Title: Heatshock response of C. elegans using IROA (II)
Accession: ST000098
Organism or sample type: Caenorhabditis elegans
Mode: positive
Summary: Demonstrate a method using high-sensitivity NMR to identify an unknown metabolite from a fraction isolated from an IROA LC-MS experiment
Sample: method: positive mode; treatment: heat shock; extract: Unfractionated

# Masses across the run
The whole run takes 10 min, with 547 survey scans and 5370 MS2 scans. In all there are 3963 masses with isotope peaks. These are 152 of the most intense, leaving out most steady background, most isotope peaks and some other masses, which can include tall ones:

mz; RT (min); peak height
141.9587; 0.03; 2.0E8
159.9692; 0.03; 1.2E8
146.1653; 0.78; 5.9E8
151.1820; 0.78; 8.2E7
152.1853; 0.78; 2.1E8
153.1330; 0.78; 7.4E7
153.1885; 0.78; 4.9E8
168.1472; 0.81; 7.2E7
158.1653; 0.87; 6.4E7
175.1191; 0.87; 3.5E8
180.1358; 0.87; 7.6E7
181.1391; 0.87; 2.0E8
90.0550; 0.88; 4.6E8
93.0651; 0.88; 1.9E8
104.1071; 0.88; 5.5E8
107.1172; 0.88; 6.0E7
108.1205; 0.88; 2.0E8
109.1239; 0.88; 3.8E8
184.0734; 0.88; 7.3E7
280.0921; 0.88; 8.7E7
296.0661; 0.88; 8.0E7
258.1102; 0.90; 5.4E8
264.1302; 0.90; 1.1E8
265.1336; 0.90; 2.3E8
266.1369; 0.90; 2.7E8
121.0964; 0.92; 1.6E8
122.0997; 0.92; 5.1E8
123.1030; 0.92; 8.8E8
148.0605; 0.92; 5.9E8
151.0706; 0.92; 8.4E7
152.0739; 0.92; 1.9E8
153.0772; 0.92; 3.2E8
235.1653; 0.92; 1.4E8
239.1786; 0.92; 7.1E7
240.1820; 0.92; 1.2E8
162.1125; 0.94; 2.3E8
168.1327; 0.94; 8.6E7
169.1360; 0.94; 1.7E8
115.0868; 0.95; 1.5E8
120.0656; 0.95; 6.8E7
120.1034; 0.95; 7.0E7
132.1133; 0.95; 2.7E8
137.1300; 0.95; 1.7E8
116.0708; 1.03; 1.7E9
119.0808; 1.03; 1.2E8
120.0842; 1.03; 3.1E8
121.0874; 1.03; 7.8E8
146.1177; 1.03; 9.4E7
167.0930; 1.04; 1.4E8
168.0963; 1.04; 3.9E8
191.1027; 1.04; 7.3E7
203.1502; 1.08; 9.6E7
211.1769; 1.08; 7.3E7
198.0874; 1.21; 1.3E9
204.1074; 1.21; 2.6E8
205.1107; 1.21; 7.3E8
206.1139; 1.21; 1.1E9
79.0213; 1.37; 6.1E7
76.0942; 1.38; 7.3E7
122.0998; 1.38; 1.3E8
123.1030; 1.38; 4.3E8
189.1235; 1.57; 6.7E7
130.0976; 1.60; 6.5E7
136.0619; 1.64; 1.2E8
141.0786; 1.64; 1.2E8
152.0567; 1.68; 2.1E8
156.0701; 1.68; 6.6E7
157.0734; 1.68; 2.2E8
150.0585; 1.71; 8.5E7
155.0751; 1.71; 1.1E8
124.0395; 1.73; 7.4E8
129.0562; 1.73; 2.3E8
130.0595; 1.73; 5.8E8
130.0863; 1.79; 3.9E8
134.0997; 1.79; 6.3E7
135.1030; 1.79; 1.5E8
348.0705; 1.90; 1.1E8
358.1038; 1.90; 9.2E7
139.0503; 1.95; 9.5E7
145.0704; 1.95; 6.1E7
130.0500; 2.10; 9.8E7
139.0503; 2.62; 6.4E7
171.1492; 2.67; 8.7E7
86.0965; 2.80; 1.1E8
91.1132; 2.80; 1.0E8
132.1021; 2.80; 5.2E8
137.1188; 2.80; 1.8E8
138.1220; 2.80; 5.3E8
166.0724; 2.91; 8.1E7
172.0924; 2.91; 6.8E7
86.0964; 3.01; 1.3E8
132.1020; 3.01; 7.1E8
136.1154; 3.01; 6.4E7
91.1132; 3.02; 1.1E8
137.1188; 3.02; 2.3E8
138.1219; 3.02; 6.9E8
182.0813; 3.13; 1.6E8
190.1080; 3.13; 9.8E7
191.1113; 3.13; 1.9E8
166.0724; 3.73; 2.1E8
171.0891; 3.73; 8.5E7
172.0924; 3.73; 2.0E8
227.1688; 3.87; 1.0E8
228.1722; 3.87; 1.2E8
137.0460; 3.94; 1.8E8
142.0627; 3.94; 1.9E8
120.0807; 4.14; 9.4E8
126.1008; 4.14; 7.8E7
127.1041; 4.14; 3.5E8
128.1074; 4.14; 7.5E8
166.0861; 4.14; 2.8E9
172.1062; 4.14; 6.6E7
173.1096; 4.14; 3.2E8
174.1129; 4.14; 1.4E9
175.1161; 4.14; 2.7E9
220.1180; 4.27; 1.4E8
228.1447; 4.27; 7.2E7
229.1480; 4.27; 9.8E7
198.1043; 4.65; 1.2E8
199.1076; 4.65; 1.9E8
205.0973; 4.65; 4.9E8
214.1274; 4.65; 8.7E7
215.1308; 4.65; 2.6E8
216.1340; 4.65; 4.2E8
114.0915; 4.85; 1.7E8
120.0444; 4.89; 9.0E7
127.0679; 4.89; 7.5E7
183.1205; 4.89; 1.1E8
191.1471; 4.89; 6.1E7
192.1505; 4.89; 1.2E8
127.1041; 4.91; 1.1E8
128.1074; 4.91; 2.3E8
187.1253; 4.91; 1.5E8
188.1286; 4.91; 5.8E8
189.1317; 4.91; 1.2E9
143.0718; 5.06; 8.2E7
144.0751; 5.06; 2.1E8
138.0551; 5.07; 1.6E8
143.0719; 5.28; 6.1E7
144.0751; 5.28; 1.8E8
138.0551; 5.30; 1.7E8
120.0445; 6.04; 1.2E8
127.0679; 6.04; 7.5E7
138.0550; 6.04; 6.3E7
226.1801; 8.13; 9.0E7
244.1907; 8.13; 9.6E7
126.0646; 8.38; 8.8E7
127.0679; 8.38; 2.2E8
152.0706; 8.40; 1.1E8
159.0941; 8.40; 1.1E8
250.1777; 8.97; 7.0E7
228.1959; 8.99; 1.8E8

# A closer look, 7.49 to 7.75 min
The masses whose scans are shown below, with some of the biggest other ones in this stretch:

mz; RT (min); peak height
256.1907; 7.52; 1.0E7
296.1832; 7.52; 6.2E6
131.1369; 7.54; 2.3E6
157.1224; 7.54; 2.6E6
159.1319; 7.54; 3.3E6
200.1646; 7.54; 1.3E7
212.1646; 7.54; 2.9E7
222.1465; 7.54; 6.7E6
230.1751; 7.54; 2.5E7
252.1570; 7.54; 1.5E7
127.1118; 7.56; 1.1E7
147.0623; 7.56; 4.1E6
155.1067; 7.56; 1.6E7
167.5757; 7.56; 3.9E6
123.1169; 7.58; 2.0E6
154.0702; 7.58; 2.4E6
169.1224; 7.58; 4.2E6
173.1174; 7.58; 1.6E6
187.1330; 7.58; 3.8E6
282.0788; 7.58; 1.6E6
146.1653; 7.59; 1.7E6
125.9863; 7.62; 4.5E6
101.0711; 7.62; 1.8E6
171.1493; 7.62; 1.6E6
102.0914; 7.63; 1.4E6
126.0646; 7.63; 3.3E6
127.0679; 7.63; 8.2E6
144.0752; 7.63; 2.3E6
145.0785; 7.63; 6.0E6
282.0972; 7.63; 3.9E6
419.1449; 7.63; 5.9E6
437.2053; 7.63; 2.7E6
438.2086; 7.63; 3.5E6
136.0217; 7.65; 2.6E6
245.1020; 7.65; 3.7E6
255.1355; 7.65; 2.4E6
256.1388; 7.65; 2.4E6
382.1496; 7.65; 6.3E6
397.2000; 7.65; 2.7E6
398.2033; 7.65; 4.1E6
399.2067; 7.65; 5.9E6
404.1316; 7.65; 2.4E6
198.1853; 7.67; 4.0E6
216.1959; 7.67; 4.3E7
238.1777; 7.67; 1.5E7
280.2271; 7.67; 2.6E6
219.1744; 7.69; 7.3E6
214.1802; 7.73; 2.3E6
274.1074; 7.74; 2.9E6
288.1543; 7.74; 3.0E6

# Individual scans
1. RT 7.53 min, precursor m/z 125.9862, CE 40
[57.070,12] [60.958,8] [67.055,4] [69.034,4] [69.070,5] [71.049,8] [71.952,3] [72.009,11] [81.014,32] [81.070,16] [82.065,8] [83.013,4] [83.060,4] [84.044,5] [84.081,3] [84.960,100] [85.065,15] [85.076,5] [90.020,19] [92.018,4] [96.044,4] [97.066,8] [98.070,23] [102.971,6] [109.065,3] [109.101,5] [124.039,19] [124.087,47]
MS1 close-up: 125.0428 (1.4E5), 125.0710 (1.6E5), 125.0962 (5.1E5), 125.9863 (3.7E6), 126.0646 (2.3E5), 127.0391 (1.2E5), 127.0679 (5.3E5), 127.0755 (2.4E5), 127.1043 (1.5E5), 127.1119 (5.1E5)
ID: No confident match or formula.

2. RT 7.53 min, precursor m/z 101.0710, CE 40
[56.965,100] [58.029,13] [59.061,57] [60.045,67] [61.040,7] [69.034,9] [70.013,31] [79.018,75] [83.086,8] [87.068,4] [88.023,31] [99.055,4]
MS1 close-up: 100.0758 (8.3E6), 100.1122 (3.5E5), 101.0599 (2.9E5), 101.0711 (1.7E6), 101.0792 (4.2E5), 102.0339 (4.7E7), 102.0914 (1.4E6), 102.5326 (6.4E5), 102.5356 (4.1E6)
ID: Ion formula C4H9N2O+; adduct and structure open. This ion alone may not settle the call.

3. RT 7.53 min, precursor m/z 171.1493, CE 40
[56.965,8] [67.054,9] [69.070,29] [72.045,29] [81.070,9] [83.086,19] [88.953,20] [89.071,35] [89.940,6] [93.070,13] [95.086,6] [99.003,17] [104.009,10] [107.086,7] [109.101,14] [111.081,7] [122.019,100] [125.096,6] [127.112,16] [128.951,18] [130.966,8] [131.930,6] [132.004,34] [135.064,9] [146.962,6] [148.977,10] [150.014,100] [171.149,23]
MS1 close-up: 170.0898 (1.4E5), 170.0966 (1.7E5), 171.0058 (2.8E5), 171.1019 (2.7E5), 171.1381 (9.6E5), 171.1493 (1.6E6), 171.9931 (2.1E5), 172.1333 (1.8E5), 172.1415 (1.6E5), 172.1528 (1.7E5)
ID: Best ion formula, uncertain: C9H19N2O+. The call may need more than this one scan. Some main peaks are unassigned, so the spectrum may be mixed. The spectrum may be mixed.

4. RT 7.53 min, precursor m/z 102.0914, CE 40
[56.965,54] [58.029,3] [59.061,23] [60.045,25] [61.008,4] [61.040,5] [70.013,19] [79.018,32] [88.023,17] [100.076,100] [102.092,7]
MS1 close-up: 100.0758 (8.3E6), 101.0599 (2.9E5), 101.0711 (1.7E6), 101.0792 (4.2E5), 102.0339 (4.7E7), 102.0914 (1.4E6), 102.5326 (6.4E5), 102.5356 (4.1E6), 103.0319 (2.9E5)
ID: Ion formula C5H12NO+; adduct and structure open. Some main peaks are unassigned, so the spectrum may be mixed. The spectrum may be mixed.

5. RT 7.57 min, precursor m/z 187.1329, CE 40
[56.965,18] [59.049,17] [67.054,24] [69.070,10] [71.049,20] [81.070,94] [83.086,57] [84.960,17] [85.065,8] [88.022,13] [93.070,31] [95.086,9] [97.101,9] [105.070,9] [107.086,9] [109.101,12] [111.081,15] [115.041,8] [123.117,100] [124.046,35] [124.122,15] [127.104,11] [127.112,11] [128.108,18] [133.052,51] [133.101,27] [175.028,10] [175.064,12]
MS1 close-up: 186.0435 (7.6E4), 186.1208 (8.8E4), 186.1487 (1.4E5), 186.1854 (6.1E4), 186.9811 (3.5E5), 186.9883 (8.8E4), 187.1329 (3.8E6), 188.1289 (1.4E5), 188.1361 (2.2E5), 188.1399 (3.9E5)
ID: Ion C10H19O3+, likely [M+H]+ of C10H18O3; structure open. (p = 0.92).
Peak formulas, by exact mass:
- 59.049 = C3H7O+ loss of C7H12O2
- 67.054 = C5H7+ loss of C5H12O3
- 69.070 = C5H9+ loss of C5H10O3
- 71.049 = C4H7O+ loss of C6H12O2
- 81.070 = C6H9+ loss of C4H10O3
- 83.086 = C6H11+ loss of C4H8O3
- 85.065 = C5H9O+ loss of C5H10O2
- 93.070 = C7H9+
- 95.086 = C7H11+ loss of C3H8O3
- 97.101 = C7H13+ loss of C3H6O3
- 105.070 = C8H9+
- 107.086 = C8H11+
- 109.101 = C8H13+ loss of C2H6O3
- 111.081 = C7H11O+ loss of C3H8O2
- 123.117 = C9H15+ loss of CH2O2 + H2O
- 127.112 = C8H15O+ loss of C2H4O2
- 133.101 = C10H13+ loss of 3 H2O

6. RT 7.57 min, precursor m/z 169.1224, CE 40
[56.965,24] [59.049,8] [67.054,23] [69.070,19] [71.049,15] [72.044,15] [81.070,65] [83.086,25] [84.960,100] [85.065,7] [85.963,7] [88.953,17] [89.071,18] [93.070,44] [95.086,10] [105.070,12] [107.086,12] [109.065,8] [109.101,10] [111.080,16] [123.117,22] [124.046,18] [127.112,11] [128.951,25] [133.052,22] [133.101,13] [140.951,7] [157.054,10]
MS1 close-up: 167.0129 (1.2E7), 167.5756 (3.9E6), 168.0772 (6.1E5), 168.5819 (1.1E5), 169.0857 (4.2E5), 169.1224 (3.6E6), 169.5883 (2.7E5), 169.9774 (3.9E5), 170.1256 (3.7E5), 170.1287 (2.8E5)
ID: Ion C10H17O2+, likely [M+H]+ of C10H16O2; structure open. (p = 0.92).
Peak formulas, by exact mass:
- 59.049 = C3H7O+ loss of C7H10O
- 67.054 = C5H7+ loss of C5H10O2
- 69.070 = C5H9+ loss of C5H8O2
- 71.049 = C4H7O+ loss of C6H10O
- 81.070 = C6H9+ loss of C4H8O2
- 83.086 = C6H11+ loss of C4H6O2
- 85.065 = C5H9O+ loss of C5H8O
- 93.070 = C7H9+ loss of C3H8O2
- 95.086 = C7H11+ loss of C3H6O2
- 105.070 = C8H9+
- 107.086 = C8H11+ loss of C2H6O2
- 109.065 = C7H9O+ loss of C3H8O
- 109.101 = C8H13+ loss of C2H4O2
- 111.080 = C7H11O+ loss of C3H6O
- 123.117 = C9H15+ loss of CH2O2
- 127.112 = C8H15O+ loss of C2H2O
- 133.101 = C10H13+ loss of 2 H2O

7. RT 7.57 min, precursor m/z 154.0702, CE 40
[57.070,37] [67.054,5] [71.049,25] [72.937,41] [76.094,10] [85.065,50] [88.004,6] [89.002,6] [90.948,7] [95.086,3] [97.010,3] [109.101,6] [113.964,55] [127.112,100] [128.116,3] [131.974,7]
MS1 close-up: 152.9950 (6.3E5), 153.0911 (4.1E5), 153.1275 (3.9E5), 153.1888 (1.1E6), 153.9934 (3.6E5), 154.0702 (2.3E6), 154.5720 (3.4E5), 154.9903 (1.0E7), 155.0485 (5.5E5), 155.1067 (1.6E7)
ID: Small ions: 85.065 C5H9O+, 67.054 C5H7+.

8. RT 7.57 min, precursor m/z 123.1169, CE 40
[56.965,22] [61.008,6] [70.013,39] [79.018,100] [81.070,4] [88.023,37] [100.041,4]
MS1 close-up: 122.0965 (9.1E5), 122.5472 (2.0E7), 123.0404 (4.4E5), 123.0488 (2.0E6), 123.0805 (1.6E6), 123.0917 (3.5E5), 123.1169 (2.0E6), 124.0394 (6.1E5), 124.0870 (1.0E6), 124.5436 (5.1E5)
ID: Best ion formula, uncertain: C9H15+. Some main peaks are unassigned, so the spectrum may be mixed. The spectrum may be mixed.

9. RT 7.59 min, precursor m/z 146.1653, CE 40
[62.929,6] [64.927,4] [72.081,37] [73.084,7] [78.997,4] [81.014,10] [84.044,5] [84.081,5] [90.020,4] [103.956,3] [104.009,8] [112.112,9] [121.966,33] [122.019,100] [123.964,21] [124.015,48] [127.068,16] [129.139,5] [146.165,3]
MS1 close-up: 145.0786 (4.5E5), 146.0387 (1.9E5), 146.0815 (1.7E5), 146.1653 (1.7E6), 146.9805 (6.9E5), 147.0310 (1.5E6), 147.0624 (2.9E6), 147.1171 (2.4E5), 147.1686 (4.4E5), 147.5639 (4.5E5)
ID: Small ions: 72.081 C4H10N+.

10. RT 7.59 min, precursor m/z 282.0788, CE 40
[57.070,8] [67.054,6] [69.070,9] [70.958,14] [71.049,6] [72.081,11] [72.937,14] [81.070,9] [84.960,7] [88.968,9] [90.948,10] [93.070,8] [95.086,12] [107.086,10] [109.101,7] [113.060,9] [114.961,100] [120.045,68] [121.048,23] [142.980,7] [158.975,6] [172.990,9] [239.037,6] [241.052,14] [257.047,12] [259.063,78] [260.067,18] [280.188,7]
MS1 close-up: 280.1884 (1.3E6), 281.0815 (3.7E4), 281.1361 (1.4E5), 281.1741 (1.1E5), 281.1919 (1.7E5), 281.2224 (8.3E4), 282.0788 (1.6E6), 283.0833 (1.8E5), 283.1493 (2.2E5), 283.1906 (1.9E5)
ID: Small ions: 113.060 C6H9O2+, 109.101 C8H13+, 107.086 C8H11+, 95.086 C7H11+, 93.070 C7H9+, 81.070 C6H9+, 72.081 C4H10N+, 71.049 C4H7O+, 69.070 C5H9+, 67.054 C5H7+, 57.070 C4H9+.

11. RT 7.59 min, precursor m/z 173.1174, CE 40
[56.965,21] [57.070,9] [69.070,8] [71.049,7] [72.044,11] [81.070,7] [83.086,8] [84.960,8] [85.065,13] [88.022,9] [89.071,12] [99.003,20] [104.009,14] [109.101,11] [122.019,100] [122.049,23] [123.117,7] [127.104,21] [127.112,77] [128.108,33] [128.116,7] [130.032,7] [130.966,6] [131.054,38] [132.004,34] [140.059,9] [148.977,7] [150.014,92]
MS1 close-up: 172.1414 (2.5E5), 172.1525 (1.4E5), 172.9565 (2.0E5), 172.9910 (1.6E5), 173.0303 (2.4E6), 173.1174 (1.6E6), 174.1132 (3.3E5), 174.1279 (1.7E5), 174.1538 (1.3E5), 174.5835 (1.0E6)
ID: Best ion formula, uncertain: C9H17O3+. Some main peaks are unassigned, so the spectrum may be mixed. The spectrum may be mixed.

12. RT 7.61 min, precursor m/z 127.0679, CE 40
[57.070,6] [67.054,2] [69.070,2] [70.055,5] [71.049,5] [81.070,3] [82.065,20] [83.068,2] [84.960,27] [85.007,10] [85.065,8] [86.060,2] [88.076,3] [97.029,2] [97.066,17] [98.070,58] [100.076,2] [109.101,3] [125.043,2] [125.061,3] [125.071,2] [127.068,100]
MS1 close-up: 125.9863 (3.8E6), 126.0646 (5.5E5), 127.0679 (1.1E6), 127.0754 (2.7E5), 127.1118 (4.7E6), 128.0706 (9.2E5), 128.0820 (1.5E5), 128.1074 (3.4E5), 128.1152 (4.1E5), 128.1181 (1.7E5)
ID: Unassigned. The spectrum may be mixed.

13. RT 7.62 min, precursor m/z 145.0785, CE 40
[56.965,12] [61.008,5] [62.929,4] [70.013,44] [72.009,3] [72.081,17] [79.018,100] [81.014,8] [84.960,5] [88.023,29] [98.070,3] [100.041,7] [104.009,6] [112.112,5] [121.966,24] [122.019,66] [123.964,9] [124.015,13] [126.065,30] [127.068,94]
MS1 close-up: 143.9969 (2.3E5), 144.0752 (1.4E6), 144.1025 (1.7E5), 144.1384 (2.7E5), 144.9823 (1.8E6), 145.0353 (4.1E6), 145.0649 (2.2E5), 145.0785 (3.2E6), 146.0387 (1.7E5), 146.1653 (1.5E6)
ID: Precursor loses H2O to 127.068. Small ions: 72.081 C4H10N+. The spectrum may be mixed.

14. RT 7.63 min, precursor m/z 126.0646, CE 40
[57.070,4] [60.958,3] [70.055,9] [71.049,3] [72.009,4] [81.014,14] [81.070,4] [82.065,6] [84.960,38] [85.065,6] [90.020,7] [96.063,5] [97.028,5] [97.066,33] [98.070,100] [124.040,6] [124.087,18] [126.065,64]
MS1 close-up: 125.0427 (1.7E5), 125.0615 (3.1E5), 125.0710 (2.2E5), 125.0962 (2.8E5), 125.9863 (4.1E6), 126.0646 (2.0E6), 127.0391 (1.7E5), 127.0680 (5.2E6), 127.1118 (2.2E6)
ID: Precursor loses CO to 98.070. Small ions: 82.065 C5H8N+. The spectrum may be mixed.

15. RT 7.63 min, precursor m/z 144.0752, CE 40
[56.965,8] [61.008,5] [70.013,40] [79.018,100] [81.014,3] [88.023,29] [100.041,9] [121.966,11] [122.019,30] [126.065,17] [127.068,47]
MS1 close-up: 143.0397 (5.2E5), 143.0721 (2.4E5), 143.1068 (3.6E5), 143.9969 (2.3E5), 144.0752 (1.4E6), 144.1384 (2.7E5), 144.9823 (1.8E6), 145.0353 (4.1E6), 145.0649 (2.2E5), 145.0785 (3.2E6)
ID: Precursor loses H2O to 126.065.

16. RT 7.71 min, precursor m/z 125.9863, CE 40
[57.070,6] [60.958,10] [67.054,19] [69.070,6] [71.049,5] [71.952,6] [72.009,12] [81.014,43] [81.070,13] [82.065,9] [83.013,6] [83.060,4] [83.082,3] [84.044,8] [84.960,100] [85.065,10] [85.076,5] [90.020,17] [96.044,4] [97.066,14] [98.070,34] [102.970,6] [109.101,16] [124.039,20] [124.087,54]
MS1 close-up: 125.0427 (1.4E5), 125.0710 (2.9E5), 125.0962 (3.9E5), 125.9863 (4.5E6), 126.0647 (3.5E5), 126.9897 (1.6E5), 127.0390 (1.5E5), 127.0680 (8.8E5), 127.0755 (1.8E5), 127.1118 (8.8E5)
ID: Not annotated.

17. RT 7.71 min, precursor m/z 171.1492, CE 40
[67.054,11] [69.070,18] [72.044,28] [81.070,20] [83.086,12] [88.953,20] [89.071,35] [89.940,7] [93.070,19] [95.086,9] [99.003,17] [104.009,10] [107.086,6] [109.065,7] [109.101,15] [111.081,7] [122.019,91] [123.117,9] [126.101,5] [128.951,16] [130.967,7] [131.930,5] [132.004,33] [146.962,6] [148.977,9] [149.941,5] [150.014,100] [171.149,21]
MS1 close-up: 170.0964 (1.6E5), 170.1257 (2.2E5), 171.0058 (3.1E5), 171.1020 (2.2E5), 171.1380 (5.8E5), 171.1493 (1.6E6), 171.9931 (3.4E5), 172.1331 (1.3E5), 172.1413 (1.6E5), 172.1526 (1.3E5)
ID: Best ion formula, uncertain: C9H19N2O+. The call may need more than this one scan. Some main peaks are unassigned, so the spectrum may be mixed.

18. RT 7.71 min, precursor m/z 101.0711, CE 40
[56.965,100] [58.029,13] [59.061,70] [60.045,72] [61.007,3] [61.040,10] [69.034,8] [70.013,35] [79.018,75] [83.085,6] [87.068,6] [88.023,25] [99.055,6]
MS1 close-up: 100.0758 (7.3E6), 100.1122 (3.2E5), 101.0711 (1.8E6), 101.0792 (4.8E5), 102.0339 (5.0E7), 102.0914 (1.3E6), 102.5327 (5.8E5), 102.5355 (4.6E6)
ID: Best ion formula, uncertain: C4H9N2O+. This ion alone may not settle the call.

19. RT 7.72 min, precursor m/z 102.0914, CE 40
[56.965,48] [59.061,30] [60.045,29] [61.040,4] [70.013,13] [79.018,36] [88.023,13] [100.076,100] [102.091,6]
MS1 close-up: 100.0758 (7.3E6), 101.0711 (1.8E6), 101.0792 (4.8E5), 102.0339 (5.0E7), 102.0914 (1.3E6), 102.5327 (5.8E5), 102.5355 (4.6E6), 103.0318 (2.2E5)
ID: Ion formula C5H12NO+; adduct and structure open. The spectrum may be mixed.

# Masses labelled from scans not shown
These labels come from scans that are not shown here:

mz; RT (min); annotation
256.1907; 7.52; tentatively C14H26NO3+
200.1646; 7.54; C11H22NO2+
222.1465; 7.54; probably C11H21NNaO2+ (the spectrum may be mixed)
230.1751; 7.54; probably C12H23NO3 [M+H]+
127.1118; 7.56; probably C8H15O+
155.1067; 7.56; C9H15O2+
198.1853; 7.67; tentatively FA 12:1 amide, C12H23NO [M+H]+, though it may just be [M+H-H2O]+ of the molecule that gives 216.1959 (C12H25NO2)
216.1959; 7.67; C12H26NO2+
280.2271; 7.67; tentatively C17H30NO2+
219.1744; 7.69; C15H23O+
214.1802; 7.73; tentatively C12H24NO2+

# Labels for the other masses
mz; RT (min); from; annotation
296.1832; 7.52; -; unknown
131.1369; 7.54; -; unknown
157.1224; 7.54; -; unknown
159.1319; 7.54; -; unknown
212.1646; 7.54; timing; probably [M+H-H2O]+ of the molecule that gives 230.1751 (C12H23NO3)
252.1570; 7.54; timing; probably [M+Na]+ of the molecule that gives 230.1751 (C12H23NO3)
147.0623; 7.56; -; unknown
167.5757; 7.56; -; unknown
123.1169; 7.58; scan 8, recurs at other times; tentatively C9H15+ (the spectrum may be mixed) (perhaps background, or a peak's tail)
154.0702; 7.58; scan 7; unknown
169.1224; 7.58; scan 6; probably C10H16O2 [M+H]+
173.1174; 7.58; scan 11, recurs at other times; tentatively C9H17O3+ (the spectrum may be mixed) (perhaps background, or a peak's tail)
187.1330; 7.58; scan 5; probably C10H18O3 [M+H]+
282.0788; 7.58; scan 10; unknown
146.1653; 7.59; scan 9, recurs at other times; unknown (perhaps background, or a peak's tail)
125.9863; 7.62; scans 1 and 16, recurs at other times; unknown (perhaps background, or a peak's tail)
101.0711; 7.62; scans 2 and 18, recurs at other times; probably C4H9N2O+ (perhaps background, or a peak's tail)
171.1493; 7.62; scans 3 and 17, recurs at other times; tentatively C9H19N2O+ (the spectrum may be mixed) (perhaps background, or a peak's tail)
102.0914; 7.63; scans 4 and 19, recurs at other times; probably C5H12NO+ (the spectrum may be mixed) (perhaps background, or a peak's tail)
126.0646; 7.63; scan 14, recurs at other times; unknown (perhaps background, or a peak's tail)
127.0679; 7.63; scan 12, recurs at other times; unknown (perhaps background, or a peak's tail)
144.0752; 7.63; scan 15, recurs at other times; unknown (perhaps background, or a peak's tail)
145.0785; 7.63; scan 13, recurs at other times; unknown (perhaps background, or a peak's tail)
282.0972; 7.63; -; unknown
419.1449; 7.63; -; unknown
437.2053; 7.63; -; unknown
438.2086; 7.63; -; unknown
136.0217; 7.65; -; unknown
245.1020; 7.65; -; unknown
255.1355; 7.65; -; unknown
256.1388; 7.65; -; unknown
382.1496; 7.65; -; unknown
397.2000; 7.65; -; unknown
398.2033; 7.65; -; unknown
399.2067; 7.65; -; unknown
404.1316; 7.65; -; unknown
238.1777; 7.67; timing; probably [M+Na]+ of the molecule that gives 216.1959 (C12H25NO2)
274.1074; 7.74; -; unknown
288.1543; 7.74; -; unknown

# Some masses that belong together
- At 7.54 min, 3 masses probably come from one molecule, C12H23NO3: 230.1751 [M+H]+, 252.1570 [M+Na]+ and 212.1646 [M+H-H2O]+.
- At 7.67 min, 2 masses probably come from one molecule, C12H25NO2: 216.1959 [M+H]+ and 238.1777 [M+Na]+.